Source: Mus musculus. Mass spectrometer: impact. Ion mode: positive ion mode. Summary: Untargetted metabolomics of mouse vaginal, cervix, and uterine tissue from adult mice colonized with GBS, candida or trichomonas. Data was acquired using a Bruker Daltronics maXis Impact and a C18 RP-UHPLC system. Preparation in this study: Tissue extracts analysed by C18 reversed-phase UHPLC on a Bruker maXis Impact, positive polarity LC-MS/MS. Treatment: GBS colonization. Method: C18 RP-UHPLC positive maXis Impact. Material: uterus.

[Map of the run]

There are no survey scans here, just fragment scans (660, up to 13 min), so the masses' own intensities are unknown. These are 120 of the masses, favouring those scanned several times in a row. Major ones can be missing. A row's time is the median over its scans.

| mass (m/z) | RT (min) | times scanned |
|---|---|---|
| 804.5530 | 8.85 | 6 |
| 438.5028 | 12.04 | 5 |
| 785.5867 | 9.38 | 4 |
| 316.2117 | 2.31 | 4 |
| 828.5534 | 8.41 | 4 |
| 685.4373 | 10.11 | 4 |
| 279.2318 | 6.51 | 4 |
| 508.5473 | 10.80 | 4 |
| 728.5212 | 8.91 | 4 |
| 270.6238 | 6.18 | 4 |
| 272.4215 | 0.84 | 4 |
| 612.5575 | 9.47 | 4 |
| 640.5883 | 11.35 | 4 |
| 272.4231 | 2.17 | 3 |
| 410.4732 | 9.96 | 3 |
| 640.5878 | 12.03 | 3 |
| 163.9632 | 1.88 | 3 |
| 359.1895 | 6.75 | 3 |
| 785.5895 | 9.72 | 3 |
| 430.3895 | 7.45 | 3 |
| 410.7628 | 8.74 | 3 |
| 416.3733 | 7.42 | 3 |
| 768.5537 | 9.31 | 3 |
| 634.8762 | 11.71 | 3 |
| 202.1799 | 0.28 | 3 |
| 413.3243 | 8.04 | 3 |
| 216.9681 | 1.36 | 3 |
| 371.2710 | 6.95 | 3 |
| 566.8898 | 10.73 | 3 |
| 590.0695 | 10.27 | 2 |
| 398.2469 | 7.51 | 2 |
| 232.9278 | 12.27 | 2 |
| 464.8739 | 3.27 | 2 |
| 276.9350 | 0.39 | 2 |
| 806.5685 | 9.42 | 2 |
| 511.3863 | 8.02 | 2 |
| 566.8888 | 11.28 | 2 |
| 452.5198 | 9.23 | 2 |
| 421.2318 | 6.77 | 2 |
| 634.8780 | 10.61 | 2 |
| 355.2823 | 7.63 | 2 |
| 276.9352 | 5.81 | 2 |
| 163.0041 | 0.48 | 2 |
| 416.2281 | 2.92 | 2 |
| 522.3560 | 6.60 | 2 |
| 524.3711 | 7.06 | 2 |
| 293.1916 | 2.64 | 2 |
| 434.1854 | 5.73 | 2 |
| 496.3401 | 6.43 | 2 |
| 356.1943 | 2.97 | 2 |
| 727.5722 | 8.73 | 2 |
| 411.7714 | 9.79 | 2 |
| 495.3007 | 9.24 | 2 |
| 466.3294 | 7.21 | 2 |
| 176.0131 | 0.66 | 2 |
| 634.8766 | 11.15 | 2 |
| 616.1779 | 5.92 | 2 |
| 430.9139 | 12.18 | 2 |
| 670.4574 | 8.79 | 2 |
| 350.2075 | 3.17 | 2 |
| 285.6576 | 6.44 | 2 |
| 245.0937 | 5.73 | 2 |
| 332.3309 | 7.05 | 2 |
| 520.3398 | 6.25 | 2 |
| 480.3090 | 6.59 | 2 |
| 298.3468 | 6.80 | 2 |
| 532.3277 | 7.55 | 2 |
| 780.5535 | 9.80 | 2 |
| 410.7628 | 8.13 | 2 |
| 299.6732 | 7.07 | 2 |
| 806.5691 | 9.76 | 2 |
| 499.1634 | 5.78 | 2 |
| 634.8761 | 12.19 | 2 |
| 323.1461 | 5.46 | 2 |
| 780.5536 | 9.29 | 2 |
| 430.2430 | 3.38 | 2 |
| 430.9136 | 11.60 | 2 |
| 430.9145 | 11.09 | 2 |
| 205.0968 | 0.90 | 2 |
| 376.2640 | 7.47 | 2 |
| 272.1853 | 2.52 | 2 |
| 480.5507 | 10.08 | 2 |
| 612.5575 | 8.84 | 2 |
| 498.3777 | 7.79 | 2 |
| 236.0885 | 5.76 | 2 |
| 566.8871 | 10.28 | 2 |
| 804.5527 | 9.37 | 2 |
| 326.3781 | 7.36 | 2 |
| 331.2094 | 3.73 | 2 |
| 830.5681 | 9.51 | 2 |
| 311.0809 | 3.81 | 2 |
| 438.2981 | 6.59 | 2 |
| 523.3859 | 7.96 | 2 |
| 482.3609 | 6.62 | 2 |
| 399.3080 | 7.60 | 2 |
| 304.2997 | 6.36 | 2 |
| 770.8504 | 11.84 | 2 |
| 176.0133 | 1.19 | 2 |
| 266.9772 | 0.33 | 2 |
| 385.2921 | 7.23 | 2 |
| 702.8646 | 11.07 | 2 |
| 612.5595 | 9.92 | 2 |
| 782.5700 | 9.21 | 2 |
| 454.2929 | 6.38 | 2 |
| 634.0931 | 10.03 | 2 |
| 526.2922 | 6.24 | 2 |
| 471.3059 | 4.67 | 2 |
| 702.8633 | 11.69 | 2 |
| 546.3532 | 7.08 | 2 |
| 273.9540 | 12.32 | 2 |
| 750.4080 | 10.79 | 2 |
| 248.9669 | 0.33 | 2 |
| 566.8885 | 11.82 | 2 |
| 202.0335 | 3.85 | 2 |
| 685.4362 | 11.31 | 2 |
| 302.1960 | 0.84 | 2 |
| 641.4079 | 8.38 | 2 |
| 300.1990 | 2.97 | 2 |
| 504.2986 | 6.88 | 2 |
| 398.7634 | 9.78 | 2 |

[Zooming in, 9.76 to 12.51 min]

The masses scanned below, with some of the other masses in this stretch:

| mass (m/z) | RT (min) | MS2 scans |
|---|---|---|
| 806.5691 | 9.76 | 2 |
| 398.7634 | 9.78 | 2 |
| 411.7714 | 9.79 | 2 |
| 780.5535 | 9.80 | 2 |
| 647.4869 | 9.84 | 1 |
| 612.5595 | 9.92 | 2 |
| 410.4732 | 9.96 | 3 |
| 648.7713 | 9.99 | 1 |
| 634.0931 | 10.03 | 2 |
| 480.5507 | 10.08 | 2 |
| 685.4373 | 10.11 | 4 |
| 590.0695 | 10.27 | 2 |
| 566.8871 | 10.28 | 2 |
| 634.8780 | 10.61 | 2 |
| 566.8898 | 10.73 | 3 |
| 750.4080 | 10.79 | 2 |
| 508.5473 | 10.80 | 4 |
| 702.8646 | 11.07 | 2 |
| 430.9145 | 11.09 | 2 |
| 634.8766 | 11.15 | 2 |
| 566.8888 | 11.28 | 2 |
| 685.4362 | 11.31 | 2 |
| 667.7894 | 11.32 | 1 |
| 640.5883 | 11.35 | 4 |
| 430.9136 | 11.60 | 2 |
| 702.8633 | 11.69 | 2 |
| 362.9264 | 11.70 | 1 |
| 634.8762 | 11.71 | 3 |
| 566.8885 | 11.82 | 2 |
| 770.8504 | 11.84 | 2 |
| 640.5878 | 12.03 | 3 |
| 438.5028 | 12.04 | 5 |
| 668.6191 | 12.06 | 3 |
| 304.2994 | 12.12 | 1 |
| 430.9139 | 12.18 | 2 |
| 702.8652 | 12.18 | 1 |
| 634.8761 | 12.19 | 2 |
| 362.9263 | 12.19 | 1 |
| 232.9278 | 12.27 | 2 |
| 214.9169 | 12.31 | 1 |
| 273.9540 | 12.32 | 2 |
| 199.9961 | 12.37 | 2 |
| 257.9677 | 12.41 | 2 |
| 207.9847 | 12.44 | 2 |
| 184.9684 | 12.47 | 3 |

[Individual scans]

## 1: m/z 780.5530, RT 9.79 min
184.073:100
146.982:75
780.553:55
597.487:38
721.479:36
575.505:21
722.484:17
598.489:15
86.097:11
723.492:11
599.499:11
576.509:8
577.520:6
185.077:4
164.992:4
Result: Ion formula probably C42H80NNaO8P+.
Fragment ions: 86.097 = C5H12N+ | 146.982 = C2H5NaO4P+ | 164.992 = C2H7NaO5P+ | 721.479 = C39H71NaO8P+ (C3H9N lost) | 723.492 = C39H73NaO8P+ (C3H7N lost) | 780.553 = C42H80NNaO8P+ precursor

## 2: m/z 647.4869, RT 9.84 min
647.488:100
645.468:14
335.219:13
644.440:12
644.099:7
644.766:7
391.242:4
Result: Ion formula probably C37H68NaO7+. This scan alone may not settle the call.

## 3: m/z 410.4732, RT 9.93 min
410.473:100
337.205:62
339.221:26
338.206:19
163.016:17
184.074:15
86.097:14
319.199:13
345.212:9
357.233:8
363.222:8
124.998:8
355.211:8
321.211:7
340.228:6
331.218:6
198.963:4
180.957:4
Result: Unknown.

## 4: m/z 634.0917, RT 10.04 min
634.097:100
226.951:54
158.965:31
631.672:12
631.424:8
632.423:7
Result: Reads as inorganic or metal-containing ion.

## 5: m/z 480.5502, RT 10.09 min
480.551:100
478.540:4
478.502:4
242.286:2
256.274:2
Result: Reads as inorganic or metal-containing ion.

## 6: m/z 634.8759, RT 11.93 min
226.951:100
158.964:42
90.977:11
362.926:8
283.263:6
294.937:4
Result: Reads as salt cluster ion.

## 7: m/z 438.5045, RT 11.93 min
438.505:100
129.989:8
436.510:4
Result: Ion formula probably C30H64N+. This scan alone may not settle the call.

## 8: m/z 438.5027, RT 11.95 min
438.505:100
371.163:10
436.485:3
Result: Ion formula probably C30H64N+. This scan alone may not settle the call.

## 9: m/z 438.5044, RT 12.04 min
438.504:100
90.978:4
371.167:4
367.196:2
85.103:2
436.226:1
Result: Ion formula probably C30H64N+. This scan alone may not settle the call.

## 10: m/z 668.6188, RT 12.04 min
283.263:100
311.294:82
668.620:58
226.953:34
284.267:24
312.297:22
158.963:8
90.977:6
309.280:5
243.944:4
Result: Ion formula probably C41H82NO5+.
Fragment ions: 283.263 = C18H35O2+ | 309.280 = C20H37O2+ | 311.294 = C20H39O2+ | 668.620 = C41H82NO5+ precursor

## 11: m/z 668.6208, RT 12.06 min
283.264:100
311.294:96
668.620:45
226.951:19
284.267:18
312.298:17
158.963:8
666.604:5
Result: Ion formula probably C41H82NO5+.
Fragment ions: 283.264 = C18H35O2+ | 311.294 = C20H39O2+ | 668.620 = C41H82NO5+ precursor

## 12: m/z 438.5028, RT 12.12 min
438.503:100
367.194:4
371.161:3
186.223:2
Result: Ion formula probably C30H64N+. This scan alone may not settle the call.

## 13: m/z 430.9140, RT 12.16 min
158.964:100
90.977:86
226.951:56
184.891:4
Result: Reads as salt cluster ion.

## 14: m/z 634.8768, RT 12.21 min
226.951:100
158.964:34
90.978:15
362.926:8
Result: Reads as salt cluster ion.

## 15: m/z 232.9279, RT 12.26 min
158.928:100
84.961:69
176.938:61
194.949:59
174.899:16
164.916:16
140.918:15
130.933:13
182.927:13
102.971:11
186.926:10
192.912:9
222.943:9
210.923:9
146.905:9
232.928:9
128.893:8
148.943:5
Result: Reads as inorganic or metal-containing ion.

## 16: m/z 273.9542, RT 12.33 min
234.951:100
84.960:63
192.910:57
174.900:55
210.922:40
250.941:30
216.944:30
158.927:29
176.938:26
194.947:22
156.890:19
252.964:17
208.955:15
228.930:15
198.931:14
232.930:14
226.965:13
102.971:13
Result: Reads as inorganic or metal-containing ion.

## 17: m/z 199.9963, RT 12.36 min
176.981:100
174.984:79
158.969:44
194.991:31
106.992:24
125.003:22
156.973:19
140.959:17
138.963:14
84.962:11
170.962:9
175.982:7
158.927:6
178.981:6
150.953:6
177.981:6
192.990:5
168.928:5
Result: Reads as inorganic or metal-containing ion.

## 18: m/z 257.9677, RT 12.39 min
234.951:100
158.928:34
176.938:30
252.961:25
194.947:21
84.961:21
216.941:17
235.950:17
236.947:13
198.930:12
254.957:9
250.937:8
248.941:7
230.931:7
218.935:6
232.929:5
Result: Reads as inorganic or metal-containing ion.

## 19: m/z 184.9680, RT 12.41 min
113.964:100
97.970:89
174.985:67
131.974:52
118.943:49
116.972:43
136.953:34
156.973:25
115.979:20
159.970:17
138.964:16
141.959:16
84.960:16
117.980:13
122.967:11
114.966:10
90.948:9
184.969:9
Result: Reads as inorganic or metal-containing ion.

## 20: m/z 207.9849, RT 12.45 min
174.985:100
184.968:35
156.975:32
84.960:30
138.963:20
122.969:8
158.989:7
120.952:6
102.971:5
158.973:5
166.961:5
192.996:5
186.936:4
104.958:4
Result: Reads as inorganic or metal-containing ion.

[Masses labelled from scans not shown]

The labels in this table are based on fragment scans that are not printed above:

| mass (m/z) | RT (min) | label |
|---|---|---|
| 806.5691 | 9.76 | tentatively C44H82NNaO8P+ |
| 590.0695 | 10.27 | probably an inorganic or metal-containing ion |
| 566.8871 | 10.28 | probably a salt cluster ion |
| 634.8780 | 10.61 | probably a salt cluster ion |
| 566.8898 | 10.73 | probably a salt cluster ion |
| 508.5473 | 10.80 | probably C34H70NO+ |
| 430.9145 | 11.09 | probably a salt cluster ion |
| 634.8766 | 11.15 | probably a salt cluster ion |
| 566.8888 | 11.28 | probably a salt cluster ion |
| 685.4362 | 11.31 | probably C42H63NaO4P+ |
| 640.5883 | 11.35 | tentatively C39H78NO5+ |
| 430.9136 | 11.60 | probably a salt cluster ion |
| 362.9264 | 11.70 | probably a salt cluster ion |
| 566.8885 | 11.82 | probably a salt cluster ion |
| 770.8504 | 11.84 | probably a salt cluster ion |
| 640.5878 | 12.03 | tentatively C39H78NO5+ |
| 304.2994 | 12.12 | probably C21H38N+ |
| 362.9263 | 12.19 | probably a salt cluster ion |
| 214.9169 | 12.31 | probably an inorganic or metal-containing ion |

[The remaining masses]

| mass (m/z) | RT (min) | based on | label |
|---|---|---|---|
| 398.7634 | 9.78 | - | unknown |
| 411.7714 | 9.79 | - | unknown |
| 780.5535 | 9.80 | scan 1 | tentatively C42H80NNaO8P+ |
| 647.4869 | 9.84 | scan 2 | tentatively C37H68NaO7+ |
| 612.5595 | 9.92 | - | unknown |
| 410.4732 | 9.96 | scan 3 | unknown |
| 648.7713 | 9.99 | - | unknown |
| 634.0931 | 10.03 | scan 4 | probably an inorganic or metal-containing ion |
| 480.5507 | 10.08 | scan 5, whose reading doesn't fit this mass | unknown |
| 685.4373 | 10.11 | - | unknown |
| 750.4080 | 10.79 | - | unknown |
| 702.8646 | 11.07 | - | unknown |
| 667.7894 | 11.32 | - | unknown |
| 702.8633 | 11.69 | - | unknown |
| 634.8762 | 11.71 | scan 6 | probably a salt cluster ion |
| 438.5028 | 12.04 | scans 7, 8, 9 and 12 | tentatively C30H64N+ |
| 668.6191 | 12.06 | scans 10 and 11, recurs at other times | tentatively C41H82NO5+ (perhaps background, or a peak's tail) |
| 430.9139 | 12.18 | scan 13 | probably a salt cluster ion |
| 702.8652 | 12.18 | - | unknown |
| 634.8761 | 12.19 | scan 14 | probably a salt cluster ion |
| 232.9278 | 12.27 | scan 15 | probably an inorganic or metal-containing ion |
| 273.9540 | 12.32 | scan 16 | probably an inorganic or metal-containing ion |
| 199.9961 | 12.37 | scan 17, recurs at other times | probably an inorganic or metal-containing ion (perhaps background, or a peak's tail) |
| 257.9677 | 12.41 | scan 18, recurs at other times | probably an inorganic or metal-containing ion (perhaps background, or a peak's tail) |
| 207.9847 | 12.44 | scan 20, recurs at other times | probably an inorganic or metal-containing ion (perhaps background, or a peak's tail) |
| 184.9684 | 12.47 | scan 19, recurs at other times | probably an inorganic or metal-containing ion (perhaps background, or a peak's tail) |